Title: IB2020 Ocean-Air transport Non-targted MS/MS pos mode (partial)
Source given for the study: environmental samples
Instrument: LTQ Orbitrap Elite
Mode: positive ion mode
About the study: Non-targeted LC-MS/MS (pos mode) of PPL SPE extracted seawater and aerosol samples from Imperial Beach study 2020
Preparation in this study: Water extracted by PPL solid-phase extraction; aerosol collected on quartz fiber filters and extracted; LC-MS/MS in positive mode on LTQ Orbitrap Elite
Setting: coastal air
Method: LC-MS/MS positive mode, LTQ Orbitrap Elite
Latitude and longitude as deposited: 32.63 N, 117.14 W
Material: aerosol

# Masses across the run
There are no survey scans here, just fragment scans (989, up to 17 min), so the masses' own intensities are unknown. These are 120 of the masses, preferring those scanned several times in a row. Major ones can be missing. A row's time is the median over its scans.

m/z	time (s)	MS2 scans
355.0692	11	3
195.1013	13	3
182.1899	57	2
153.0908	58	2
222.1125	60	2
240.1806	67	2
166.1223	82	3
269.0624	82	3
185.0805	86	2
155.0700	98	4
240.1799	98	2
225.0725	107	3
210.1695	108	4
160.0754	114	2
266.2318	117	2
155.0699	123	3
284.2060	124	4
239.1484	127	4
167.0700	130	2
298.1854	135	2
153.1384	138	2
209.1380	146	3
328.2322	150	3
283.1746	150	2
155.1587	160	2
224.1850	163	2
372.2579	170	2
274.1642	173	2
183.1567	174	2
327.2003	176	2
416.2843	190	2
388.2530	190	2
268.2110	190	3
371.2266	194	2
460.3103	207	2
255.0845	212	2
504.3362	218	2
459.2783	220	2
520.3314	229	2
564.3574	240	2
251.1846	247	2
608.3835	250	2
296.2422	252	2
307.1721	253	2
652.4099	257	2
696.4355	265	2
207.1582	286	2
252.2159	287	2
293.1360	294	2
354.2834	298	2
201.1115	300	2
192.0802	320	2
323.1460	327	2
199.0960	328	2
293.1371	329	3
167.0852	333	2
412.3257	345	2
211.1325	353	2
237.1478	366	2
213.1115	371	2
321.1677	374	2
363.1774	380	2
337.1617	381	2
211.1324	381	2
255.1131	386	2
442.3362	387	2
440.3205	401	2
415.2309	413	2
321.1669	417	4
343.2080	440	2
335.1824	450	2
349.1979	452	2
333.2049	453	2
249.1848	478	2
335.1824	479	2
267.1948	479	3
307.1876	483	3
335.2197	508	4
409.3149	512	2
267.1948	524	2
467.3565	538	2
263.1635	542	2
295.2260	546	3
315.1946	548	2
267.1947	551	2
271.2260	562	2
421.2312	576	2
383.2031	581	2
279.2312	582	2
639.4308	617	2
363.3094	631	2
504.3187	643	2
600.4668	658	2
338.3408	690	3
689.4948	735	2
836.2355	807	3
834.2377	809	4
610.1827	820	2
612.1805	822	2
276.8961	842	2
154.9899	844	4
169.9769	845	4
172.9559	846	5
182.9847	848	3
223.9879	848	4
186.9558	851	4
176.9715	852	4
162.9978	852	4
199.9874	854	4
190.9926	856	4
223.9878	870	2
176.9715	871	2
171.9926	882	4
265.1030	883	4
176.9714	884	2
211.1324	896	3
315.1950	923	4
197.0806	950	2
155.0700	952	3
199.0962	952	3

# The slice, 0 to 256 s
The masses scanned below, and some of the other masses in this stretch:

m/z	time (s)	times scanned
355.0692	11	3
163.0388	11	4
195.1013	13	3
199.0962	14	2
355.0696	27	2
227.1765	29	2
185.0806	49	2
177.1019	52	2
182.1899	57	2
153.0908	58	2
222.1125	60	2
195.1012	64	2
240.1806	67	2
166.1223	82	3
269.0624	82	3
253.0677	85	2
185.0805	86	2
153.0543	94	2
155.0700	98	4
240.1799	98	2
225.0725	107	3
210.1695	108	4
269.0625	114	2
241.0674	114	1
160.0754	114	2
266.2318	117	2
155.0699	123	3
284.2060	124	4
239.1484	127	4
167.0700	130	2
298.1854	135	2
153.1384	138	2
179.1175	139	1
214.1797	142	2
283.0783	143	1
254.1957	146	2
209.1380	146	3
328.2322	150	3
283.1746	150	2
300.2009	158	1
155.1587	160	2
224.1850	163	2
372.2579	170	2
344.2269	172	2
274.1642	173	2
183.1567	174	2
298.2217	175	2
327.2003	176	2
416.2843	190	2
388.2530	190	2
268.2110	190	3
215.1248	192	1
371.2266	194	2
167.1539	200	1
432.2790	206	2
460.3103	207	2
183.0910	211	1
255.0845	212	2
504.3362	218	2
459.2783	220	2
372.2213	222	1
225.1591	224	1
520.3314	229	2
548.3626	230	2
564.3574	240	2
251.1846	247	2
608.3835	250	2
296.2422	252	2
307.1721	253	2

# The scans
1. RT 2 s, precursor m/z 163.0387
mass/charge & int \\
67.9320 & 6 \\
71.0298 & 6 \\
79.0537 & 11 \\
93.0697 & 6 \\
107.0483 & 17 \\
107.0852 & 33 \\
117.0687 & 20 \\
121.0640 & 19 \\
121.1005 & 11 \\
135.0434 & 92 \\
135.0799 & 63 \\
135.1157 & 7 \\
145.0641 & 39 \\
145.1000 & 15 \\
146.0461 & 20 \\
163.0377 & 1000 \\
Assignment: Mass differences fit CO to 135.0434. Best ion formula, uncertain: C9H7O3+. This spectrum alone may not be enough to confirm it.

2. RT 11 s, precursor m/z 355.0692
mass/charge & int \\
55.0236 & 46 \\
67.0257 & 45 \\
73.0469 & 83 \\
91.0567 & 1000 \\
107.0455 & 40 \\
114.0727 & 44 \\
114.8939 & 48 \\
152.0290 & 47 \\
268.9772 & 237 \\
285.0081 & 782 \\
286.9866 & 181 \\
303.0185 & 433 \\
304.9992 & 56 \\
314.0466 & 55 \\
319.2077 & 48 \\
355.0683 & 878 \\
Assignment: Likely siloxane background ion. A better scan would help confirm this. (p = 0.93)

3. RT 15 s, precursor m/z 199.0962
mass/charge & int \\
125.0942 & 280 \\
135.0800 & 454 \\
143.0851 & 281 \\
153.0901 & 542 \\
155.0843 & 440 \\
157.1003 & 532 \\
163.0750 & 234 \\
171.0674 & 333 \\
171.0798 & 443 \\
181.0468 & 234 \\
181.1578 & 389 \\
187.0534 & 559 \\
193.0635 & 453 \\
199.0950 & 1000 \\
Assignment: Mass differences fit 2 H2O to 163.0750, CH2O2 to 153.0901, CH2O2 + H2O to 135.0800. Best ion formula, uncertain: C10H15O4+.

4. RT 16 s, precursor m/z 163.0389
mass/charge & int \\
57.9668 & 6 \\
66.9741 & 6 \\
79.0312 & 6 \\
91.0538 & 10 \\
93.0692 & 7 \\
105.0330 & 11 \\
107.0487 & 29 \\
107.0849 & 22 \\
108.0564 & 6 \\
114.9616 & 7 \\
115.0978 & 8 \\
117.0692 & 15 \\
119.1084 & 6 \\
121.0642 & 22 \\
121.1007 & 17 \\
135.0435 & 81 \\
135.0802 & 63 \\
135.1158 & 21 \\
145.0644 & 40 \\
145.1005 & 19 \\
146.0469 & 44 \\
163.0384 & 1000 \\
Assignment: Mass differences fit CO to 135.0435. Best ion formula, uncertain: C9H7O3+. May be an in-source fragment.

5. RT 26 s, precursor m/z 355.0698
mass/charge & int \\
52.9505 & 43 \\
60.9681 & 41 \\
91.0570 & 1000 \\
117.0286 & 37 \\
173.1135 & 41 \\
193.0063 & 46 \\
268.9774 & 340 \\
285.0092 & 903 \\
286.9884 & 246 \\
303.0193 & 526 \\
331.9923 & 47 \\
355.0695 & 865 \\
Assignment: Likely siloxane background ion. A better scan would help confirm this. (p = 0.93)

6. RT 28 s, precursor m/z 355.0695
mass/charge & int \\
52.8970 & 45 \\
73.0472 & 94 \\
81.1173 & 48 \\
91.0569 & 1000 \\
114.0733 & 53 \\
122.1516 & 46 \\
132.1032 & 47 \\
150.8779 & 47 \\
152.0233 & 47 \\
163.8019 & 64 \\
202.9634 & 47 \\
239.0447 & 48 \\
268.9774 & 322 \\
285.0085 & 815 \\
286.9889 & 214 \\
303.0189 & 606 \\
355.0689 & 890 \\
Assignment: Likely siloxane background ion. A better scan would help confirm this. (p = 0.93)

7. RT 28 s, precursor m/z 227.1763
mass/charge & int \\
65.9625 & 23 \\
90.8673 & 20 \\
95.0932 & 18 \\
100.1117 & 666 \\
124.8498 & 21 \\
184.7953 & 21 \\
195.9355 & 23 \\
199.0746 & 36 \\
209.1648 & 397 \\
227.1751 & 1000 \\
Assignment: Mass differences fit H2O to 209.1648. Ion C12H23N2O2+, likely [M+H]+ of C12H22N2O2; structure open. (p = 0.82).
Chance of each structure for C12H22N2O2 [M+H]+: 1,8-diazacyclotetradecane-2,7-dione, O=C1CCCCC(=O)NCCCCCCN1 (0.37); not listed (0.63)

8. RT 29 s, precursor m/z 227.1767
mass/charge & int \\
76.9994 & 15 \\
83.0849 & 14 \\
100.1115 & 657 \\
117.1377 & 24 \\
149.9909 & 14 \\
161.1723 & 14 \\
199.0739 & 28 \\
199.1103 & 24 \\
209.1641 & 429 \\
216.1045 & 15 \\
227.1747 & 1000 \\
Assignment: Ion C12H23N2O2+, likely [M+H]+ of C12H22N2O2; structure open. (p = 0.83).
Chance of each structure for C12H22N2O2 [M+H]+: 1,8-diazacyclotetradecane-2,7-dione, O=C1CCCCC(=O)NCCCCCCN1 (0.37); not listed (0.63)

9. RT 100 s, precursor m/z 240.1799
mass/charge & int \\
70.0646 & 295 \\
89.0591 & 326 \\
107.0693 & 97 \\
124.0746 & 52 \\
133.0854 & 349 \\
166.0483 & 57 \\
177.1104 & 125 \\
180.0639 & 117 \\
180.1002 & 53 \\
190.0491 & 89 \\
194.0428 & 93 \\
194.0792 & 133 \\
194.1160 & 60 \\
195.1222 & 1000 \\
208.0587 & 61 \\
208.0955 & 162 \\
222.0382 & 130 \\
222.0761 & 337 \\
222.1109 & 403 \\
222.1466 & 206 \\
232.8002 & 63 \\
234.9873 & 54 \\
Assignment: Mass differences fit C2H7N to 195.1222. Best ion formula, uncertain: C10H26NO5+. (p = 0.73)

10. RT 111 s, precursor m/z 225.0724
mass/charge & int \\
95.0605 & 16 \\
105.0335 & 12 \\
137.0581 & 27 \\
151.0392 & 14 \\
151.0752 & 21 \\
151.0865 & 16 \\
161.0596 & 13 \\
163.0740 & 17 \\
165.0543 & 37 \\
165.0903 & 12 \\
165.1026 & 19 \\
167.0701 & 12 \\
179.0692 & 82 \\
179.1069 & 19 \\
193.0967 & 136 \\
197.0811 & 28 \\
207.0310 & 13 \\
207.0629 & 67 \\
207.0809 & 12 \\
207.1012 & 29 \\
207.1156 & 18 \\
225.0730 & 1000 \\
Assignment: Ion C9H14NaO5+, likely [M+Na]+ of C9H14O5; structure open.

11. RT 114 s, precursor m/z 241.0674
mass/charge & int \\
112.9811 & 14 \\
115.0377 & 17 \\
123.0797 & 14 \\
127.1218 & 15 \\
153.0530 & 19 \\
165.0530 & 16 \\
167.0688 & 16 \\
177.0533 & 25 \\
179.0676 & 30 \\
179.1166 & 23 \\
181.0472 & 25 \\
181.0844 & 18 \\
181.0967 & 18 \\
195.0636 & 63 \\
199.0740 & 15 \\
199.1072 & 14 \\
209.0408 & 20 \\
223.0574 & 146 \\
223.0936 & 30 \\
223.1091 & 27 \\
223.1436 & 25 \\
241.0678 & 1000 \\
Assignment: Mass differences fit H2O to 223.0574, CH4O to 209.0408. Ion C9H14NaO6+, likely [M+Na]+ of C9H14O6; structure open.

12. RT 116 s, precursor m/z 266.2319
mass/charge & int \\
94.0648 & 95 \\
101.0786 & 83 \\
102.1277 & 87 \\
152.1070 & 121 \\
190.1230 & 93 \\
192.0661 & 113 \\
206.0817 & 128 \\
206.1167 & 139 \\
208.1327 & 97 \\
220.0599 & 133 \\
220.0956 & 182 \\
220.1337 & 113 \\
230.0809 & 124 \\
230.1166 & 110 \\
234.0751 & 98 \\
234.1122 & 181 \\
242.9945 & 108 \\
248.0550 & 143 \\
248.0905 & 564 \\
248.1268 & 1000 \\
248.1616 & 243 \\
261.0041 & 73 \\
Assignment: By mass alone: 102.1277 C6H16N+. No confident formula. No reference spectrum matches.

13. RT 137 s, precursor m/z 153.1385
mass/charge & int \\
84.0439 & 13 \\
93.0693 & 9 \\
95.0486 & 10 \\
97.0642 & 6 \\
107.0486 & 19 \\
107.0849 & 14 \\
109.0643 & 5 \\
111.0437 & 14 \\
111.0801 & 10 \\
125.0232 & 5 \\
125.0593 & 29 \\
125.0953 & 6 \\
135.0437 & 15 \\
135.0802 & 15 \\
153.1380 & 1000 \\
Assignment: Best ion formula, uncertain: C9H17N2+. A better scan would help confirm this.

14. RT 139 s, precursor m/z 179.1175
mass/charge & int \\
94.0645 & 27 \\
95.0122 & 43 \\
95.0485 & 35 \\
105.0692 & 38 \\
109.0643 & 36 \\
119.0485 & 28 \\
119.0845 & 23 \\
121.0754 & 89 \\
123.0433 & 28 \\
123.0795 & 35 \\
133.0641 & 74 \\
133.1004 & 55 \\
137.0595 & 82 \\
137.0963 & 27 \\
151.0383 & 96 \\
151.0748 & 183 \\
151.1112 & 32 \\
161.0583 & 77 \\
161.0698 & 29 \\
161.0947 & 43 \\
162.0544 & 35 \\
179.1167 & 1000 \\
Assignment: Best ion formula, uncertain: C10H15N2O+. Another ion of the same compound would help confirm this.

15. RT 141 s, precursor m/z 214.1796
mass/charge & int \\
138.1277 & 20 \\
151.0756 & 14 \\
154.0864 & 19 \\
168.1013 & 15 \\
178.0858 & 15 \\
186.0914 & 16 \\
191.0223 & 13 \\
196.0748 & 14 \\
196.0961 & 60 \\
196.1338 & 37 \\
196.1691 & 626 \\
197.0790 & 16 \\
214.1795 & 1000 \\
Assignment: Mass differences fit H2O to 196.1691. Ion C12H24NO2+, likely [M+H]+ of C12H23NO2; structure open. (p = 0.74)

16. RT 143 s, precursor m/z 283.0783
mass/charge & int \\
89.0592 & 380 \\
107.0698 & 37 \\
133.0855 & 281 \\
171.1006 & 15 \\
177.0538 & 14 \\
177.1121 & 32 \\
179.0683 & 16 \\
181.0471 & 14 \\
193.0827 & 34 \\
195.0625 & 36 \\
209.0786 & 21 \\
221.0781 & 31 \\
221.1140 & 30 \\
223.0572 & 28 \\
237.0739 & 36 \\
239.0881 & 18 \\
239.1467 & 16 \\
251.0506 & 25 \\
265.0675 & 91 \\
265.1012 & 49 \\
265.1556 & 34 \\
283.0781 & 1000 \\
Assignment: Mass differences fit H2O to 265.0675. Ion C11H16NaO7+, likely [M+Na]+ of C11H16O7; structure open. (p = 0.80)

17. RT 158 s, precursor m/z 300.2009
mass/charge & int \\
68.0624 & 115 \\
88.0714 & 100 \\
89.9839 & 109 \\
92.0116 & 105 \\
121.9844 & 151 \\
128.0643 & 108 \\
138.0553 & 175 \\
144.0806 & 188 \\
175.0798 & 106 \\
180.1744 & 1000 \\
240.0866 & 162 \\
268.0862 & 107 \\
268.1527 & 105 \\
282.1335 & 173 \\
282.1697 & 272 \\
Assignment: Composition C12H30NO7+; not identified further. A better scan would help confirm this.

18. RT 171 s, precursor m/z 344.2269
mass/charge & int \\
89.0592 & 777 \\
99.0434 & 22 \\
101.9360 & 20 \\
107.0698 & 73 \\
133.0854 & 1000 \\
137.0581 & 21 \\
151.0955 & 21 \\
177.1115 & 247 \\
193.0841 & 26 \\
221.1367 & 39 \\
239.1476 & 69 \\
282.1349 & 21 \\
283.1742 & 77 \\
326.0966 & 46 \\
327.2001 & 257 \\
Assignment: C14H30O8, seen as [M+NH4]+; assigned to heptaethylene glycol, OCCOCCOCCOCCOCCOCCOCCO. (p = 0.94). Likely class: Organooxygen compounds.
Chance of each structure for C14H30O8 [M+NH4]+: heptaethylene glycol, OCCOCCOCCOCCOCCOCCOCCO (0.94); not listed (0.06)

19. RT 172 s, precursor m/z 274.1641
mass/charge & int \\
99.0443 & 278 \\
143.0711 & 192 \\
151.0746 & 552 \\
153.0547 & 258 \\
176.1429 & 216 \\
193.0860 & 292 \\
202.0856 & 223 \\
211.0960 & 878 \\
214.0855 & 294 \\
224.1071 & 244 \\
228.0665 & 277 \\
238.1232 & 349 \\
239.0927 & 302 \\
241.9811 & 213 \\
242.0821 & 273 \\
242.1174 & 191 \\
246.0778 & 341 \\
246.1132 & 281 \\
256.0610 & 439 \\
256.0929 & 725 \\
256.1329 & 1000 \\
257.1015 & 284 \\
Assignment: By mass alone: 99.0443 C5H7O2+. No confident formula. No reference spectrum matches.

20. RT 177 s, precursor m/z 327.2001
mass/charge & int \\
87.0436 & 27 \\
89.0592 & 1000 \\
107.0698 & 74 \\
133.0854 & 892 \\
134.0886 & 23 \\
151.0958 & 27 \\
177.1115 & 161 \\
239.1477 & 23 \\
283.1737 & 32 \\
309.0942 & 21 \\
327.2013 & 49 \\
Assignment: Comes out with scan 18, and together they fit one molecule, C14H30O8, as [M+NH4]+ there and [M+H]+ here. Likely heptaethylene glycol, OCCOCCOCCOCCOCCOCCOCCO or a close isomer (C14H30O8, [M+H]+). (p = 0.80).
Chance of each structure for C14H30O8 [M+H]+: heptaethylene glycol, OCCOCCOCCOCCOCCOCCOCCO (0.43); not listed (0.57)

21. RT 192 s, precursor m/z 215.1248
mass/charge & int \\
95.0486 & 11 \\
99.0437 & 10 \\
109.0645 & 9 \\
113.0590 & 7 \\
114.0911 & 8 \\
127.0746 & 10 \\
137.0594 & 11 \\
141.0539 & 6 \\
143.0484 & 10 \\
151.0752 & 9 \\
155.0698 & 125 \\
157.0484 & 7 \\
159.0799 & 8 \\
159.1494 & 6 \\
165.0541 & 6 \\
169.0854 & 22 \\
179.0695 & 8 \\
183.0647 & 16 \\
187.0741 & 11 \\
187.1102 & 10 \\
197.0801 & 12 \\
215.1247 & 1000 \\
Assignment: By mass alone: 155.0698 C8H11O3+. No confident formula. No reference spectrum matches.

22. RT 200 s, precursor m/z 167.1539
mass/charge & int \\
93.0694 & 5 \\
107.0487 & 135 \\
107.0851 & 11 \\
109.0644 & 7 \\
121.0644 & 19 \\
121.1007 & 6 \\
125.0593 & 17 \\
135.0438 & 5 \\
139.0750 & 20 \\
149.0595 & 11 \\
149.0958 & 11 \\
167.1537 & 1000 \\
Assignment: Best ion formula, uncertain: C10H19N2+. Another ion of the same compound would help confirm this.

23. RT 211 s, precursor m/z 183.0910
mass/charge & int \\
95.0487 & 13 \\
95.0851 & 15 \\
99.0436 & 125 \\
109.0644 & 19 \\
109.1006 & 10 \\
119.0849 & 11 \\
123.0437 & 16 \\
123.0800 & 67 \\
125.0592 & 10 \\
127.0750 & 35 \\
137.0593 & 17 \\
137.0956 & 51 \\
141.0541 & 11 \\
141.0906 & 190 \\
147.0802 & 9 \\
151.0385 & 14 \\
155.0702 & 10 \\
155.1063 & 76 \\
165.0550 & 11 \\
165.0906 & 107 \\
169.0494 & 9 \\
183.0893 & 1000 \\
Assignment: By mass alone: 119.0849 C9H11+, 109.1006 C8H13+. No confident formula. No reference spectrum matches.

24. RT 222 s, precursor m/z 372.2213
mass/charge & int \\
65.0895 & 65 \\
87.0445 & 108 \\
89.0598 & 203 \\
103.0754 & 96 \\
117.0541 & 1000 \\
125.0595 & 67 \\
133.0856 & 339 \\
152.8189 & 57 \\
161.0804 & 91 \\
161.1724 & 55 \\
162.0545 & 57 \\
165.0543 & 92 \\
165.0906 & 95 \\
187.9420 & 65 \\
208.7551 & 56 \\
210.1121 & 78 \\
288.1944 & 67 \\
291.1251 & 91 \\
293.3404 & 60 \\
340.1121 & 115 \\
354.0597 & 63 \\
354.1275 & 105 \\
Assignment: [M+NH4]+ of C15H30O9; best candidate, uncertain: O=C(O)CCOCCOCCOCCOCCOCCOCCO. (p = 0.66). Likely class: Carboxylic acids and derivatives.
Chance of each structure for C15H30O9 [M+NH4]+: O=C(O)CCOCCOCCOCCOCCOCCOCCO (0.66); not listed (0.34)

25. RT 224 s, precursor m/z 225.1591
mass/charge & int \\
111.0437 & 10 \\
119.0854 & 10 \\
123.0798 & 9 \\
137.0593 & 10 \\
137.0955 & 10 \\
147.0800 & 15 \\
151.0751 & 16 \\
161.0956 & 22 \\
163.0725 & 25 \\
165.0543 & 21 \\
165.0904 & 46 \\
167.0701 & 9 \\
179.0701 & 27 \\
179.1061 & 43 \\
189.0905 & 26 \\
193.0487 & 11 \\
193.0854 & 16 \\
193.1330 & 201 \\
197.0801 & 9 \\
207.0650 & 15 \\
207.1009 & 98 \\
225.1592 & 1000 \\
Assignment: Mass differences fit CH4O to 193.1330. Best ion formula, uncertain: C12H21N2O2+. (p = 0.68)

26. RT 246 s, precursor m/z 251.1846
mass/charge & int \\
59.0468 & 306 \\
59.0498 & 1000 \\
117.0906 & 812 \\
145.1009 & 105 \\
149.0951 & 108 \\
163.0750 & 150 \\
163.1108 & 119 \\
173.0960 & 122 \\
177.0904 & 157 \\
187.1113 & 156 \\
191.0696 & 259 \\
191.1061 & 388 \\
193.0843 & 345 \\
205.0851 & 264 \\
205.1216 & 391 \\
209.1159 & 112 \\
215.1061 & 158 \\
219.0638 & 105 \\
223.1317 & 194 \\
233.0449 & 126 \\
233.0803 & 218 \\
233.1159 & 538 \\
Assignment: Ion C12H27O5+, likely [M+H]+ of C12H26O5; structure open.

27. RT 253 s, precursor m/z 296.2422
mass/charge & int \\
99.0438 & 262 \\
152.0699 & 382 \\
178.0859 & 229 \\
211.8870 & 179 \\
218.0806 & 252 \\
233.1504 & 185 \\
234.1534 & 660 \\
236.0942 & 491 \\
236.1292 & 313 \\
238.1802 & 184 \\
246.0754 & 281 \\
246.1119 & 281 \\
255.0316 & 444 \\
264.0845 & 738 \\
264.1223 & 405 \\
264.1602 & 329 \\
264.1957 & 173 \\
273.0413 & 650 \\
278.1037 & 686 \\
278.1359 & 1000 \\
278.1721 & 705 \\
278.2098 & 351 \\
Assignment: Best ion formula, uncertain: C14H34NO5+. This spectrum alone may not be enough to confirm it.

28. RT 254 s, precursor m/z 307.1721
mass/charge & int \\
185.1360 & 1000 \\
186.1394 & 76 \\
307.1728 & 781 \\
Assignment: Tentative formulas, best first: C18H27O2S+, score 0.82. Top candidate: [M+H]+ of C18H26O2S. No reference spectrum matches.

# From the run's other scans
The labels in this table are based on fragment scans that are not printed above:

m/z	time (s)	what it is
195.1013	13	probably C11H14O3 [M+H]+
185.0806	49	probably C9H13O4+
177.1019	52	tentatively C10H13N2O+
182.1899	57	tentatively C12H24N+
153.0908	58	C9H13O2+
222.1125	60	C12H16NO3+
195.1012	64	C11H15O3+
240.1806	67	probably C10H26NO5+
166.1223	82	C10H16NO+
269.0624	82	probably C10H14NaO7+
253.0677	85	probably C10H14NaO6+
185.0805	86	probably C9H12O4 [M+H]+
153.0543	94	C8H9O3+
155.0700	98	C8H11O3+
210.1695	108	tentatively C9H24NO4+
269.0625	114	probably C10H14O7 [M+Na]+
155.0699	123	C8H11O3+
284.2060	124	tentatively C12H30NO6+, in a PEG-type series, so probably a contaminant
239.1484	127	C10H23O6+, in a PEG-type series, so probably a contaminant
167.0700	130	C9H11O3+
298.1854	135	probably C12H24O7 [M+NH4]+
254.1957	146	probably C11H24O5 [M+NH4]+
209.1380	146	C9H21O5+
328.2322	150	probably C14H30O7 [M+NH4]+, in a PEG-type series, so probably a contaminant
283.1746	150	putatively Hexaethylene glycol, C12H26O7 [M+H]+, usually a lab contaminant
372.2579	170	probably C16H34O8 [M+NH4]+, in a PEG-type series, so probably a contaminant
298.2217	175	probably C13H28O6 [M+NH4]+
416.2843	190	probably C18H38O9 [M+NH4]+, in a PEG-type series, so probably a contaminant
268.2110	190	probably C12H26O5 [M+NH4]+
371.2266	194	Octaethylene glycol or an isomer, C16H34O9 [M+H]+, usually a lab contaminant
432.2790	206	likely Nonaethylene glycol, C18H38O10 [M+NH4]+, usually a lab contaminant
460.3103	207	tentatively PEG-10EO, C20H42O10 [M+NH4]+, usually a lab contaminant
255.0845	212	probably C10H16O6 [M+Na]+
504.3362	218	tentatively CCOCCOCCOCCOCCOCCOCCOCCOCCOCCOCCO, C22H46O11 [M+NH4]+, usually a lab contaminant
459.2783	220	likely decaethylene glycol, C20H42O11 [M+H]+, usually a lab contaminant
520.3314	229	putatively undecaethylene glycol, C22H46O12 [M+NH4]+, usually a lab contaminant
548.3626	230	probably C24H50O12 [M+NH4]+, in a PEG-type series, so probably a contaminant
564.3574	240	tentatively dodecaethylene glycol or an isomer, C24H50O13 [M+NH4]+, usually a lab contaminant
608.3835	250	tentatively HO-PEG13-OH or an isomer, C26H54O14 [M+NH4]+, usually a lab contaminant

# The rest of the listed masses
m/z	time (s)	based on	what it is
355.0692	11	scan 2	probably a siloxane background ion
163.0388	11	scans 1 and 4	tentatively C9H7O3+
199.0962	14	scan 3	tentatively C10H15O4+
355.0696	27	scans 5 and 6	probably a siloxane background ion
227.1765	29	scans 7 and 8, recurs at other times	probably C12H22N2O2 [M+H]+ (perhaps background, or a peak's tail)
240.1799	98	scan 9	tentatively C10H26NO5+, in a PEG-type series, so probably a contaminant
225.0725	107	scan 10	probably C9H14O5 [M+Na]+
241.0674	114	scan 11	probably C9H14O6 [M+Na]+
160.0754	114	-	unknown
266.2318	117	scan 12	unknown
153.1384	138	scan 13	tentatively C9H17N2+
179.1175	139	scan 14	tentatively C10H15N2O+
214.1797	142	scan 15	probably C12H23NO2 [M+H]+
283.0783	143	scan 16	probably C11H16O7 [M+Na]+
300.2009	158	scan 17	probably C12H30NO7+
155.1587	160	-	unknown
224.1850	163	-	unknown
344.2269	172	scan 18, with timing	probably [M+NH4]+ of the molecule that gives 327.2003 (likely heptaethylene glycol or an isomer), usually a lab contaminant
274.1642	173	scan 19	unknown
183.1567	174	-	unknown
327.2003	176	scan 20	likely heptaethylene glycol or an isomer, C14H30O8 [M+H]+, usually a lab contaminant
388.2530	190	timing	probably [M+NH4]+ of the molecule that gives 371.2266 (Octaethylene glycol or an isomer), usually a lab contaminant
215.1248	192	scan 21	unknown
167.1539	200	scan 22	tentatively C10H19N2+
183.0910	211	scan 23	unknown
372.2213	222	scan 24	tentatively O=C(O)CCOCCOCCOCCOCCOCCOCCO, C15H30O9 [M+NH4]+, usually a lab contaminant
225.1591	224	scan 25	tentatively C12H21N2O2+
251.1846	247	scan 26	probably C12H26O5 [M+H]+
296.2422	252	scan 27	tentatively C14H34NO5+
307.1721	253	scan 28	unknown

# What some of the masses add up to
- At 176 s, 2 masses probably come from one molecule, likely heptaethylene glycol or an isomer (C14H30O8), usually a lab contaminant: 327.2003 [M+H]+ and 344.2269 [M+NH4]+.
- At 194 s, 2 masses probably come from one molecule, Octaethylene glycol or an isomer (C16H34O9), usually a lab contaminant: 371.2266 [M+H]+ and 388.2530 [M+NH4]+.